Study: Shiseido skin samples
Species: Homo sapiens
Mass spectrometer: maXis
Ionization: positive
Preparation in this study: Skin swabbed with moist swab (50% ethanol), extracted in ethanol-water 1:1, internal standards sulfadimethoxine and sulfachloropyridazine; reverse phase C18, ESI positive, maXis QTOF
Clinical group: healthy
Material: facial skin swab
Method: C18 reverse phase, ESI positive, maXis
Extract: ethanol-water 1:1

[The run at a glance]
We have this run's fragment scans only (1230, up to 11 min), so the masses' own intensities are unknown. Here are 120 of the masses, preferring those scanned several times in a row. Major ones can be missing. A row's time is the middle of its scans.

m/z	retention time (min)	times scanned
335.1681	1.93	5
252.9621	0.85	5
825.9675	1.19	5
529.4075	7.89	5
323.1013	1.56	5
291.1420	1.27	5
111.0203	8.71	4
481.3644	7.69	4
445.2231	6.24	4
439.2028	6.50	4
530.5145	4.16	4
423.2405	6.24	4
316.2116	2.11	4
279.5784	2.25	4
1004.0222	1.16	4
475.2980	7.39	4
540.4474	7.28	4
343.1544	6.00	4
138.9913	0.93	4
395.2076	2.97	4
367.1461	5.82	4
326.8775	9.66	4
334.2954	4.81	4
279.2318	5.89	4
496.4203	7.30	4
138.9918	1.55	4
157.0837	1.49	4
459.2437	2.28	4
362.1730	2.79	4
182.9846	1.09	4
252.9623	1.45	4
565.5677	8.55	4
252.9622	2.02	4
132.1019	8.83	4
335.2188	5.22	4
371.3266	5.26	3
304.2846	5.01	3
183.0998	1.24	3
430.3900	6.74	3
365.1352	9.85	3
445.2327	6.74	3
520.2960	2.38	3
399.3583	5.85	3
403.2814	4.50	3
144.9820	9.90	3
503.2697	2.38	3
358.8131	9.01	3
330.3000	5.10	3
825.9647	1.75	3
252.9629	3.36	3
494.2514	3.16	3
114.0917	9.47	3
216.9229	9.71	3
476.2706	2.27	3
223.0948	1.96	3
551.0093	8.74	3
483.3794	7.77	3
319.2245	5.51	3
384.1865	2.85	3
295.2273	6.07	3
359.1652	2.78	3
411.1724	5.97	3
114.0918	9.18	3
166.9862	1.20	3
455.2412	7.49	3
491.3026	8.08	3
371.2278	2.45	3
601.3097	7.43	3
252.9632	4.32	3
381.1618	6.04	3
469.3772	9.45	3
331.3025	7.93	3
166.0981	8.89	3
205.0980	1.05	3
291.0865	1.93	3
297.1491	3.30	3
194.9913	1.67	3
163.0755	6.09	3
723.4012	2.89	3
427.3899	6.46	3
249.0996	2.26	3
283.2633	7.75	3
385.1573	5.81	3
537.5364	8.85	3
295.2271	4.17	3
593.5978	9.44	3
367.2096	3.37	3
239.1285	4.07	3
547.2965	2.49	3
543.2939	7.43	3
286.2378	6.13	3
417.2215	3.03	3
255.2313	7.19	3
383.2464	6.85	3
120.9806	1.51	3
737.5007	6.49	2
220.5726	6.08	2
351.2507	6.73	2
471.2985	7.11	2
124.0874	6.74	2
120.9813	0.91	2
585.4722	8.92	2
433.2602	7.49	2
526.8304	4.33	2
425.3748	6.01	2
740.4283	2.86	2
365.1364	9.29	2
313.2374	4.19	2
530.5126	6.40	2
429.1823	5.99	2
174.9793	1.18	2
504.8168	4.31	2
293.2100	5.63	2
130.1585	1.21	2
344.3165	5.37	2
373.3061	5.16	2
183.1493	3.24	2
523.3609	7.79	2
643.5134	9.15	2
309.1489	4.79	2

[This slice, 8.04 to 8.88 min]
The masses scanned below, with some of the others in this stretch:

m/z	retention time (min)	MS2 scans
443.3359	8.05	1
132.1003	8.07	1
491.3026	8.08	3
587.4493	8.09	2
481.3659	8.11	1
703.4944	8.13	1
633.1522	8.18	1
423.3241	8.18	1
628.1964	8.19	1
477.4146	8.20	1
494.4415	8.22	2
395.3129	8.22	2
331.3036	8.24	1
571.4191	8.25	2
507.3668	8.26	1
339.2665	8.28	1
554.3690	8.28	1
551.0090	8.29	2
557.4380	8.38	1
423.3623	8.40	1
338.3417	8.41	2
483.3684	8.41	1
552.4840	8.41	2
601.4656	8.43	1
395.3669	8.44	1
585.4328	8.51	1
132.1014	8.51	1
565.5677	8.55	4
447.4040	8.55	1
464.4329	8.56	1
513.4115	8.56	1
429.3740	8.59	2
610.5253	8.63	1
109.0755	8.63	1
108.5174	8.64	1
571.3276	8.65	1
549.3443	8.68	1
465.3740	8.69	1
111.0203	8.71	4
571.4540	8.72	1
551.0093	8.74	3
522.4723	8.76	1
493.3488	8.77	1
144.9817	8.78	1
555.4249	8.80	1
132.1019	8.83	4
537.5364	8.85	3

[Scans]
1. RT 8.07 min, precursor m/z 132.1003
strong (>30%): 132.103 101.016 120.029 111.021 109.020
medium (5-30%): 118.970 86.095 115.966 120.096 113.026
Tentative composition C6H14NO2+. A better scan would help confirm this. Much of the strong signal is not assigned to this ion.

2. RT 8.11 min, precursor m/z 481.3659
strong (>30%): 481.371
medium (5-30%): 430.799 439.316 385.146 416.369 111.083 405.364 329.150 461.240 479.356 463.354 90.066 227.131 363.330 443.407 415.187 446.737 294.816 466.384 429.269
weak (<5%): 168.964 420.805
Mass differences fit H2O to 463.354, C3H6 to 439.316. No confident formula. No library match.

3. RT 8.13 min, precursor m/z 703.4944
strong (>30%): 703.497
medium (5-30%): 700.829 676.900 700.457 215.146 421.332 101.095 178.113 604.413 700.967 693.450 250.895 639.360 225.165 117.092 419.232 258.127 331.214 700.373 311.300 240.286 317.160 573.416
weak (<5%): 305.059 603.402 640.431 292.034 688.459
Tentative composition C36H72NaO11+. Another ion of the same compound would help confirm this.

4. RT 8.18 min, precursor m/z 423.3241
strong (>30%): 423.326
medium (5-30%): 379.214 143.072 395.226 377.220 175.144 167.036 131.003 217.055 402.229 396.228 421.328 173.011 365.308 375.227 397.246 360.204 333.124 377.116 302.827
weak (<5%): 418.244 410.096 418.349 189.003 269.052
Tentative composition C27H44NaO2+. Another ion of the same compound would help confirm this.

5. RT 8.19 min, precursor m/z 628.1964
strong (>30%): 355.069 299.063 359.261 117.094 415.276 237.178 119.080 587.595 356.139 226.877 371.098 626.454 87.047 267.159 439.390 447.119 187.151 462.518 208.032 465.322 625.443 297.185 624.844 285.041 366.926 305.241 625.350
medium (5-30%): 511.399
Reads as siloxane background ion. A better scan would help confirm this. Confidence 0.92.

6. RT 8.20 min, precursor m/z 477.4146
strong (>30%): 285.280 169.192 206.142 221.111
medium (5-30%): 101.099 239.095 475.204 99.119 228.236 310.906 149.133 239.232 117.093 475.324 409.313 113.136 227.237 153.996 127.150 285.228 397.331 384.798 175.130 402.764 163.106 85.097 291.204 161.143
The ion is C27H57O6+. A better scan would help confirm this. Much of the strong signal is not assigned to this ion.

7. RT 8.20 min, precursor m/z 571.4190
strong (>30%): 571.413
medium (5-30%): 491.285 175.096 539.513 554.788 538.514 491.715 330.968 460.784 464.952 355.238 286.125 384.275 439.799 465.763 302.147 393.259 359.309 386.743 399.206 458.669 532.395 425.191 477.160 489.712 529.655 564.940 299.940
The ion is C30H60NaO8+. Another ion of the same compound would help confirm this. Much of the strong signal is not assigned to this ion.

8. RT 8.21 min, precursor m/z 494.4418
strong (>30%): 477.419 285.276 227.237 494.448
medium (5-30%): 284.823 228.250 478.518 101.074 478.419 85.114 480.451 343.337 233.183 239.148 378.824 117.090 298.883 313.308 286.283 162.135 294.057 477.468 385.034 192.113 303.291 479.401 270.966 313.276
Tentative composition C27H60NO6+. Another ion of the same compound would help confirm this. Much of the strong signal is not assigned to this ion.

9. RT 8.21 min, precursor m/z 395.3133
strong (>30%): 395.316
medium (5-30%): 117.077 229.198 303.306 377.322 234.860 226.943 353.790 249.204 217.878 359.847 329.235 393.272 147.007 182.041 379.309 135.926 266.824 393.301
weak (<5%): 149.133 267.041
Tentative composition C24H43O4+. A better scan would help confirm this.

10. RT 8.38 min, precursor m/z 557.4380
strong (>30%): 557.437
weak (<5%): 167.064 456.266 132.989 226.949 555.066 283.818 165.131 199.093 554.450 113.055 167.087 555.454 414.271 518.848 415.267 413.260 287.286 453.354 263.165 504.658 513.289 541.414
Tentative composition C30H62NaO7+. Another ion of the same compound would help confirm this.

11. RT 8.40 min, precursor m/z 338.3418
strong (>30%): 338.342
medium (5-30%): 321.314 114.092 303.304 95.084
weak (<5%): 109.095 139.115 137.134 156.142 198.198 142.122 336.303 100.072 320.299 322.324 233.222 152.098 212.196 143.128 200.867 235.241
Ion C22H44NO+, likely [M+H]+ of C22H43NO; structure open. Confidence 0.79.
Peak formulas, by exact mass: m/z 338.342 C22H44NO+ precursor; m/z 321.314 C22H41O+; m/z 303.304 C22H39+; m/z 235.241 C17H31+; m/z 142.122 C8H16NO+; m/z 137.134 C10H17+; m/z 114.092 C6H12NO+; m/z 95.084 C7H11+

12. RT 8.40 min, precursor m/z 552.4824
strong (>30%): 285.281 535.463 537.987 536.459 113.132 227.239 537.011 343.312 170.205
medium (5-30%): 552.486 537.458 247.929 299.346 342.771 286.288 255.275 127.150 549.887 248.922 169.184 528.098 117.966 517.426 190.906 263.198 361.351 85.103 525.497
Tentative composition C30H66NO7+. A better scan would help confirm this. Much of the strong signal is not assigned to this ion.

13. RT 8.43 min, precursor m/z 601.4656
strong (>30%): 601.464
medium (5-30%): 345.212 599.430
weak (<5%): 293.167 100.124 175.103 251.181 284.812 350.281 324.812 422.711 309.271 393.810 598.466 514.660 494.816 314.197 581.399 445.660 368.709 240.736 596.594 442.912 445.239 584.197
Tentative composition C32H66NaO8+. Another ion of the same compound would help confirm this.

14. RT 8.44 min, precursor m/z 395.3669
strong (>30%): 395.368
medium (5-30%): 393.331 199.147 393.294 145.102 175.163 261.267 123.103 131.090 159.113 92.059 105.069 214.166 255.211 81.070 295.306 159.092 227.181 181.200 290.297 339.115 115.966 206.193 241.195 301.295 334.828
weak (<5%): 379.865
Tentative composition C29H47+. A better scan would help confirm this.

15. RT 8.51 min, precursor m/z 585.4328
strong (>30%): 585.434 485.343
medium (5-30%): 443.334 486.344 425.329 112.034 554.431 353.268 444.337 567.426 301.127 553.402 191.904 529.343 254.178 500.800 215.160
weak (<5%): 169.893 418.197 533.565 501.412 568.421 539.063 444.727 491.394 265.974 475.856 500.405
No confident formula. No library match.

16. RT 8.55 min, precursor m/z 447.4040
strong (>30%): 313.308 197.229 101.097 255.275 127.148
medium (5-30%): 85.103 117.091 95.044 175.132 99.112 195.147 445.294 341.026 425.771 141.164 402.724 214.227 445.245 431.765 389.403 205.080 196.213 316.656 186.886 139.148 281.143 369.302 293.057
Small ions: 141.164 C10H21+, 139.148 C10H19+, 127.148 C9H19+, 85.103 C6H13+. No confident formula. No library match.

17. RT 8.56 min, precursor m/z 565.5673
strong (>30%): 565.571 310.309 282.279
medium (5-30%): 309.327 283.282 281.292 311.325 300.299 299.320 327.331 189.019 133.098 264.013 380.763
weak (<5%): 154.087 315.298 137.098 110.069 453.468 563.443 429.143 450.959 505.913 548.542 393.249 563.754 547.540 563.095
Tentative composition C36H73N2O2+. Confidence 0.61.
Peak formulas, by exact mass: m/z 565.571 C36H73N2O2+ precursor; m/z 548.542 C36H70NO2+; m/z 453.468 C30H61O2+; m/z 315.298 C18H39N2O2+; m/z 310.309 C20H40NO+; m/z 309.327 C20H41N2+; m/z 282.279 C18H36NO+; m/z 281.292 C18H37N2+; m/z 154.087 C8H12NO2+; m/z 137.098 C9H13O+; m/z 133.098 C5H13N2O2+
Candidates for C36H72N2O2 [M+H]+, with the chance of each: N-[2-(hexadecanoylamino)ethyl]octadecanamide, CCCCCCCCCCCCCCCCCC(=O)NCCNC(=O)CCCCCCCCCCCCCCC: 14%; N-[4-(hexadecanoylamino)butyl]hexadecanamide, CCCCCCCCCCCCCCCC(=O)NCCCCNC(=O)CCCCCCCCCCCCCCC: 8%; none of these: 78%

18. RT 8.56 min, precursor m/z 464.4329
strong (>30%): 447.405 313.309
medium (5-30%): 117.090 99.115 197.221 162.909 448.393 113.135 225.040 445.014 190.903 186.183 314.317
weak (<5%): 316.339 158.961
The ion is C26H58NO5+. A better scan would help confirm this.

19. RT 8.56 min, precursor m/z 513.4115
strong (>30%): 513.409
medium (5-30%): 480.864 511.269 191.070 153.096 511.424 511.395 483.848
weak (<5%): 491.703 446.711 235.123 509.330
The ion is C28H58NaO6+. Another ion of the same compound would help confirm this.

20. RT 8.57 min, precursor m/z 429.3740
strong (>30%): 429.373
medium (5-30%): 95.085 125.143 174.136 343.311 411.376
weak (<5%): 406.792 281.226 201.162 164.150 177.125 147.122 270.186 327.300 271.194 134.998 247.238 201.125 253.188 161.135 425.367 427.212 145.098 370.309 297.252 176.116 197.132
Tentative composition C29H49O2+.

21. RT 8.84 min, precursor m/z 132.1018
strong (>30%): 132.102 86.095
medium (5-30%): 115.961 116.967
Ion C6H14NO2+, likely [M+H]+ of C6H13NO2; structure open. Confidence 0.92. Class: Carboxylic acids and derivatives.
Peak formulas, by exact mass: m/z 132.102 C6H14NO2+ precursor; m/z 86.095 C5H12N+
Candidates for C6H13NO2 [M+H]+, with the chance of each: Leucine, CC(C)CC(N)C(=O)O: 25%; Isoleucine, CCC(C)C(N)C(=O)O: 4%; none of these: 71%

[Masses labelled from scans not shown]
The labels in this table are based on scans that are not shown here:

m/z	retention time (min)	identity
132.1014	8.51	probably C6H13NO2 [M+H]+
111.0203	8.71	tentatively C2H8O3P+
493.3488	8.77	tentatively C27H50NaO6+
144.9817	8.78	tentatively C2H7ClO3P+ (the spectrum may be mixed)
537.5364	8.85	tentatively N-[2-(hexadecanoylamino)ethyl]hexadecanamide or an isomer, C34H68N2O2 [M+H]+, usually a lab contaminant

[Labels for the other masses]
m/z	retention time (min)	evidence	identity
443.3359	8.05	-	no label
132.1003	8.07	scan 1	tentatively C6H14NO2+ (the spectrum may be mixed)
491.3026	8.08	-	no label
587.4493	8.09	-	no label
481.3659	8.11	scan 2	no label
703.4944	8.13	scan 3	tentatively C36H72NaO11+
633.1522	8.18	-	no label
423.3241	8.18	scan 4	tentatively C27H44NaO2+
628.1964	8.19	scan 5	probably a siloxane background ion
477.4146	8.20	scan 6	probably C27H57O6+ (the spectrum may be mixed)
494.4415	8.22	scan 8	tentatively C27H60NO6+ (the spectrum may be mixed)
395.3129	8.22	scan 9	tentatively C24H43O4+
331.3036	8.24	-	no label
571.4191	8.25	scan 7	probably C30H60NaO8+ (the spectrum may be mixed)
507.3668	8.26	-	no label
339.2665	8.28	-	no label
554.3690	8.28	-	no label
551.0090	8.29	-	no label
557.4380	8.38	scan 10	tentatively C30H62NaO7+
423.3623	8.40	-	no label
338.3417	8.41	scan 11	probably C22H43NO [M+H]+
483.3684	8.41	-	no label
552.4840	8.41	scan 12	tentatively C30H66NO7+ (the spectrum may be mixed)
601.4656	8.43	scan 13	tentatively C32H66NaO8+
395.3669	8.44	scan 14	tentatively C29H47+
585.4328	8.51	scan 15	no label
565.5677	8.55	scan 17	tentatively C36H73N2O2+
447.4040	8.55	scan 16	no label
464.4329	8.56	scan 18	probably C26H58NO5+
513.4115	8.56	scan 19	probably C28H58NaO6+
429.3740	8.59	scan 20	tentatively C29H49O2+
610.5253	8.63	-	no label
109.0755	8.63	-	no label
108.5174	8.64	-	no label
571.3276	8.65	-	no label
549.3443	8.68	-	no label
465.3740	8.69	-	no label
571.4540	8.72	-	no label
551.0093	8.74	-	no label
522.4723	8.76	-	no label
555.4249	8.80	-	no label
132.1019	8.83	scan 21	probably C6H13NO2 [M+H]+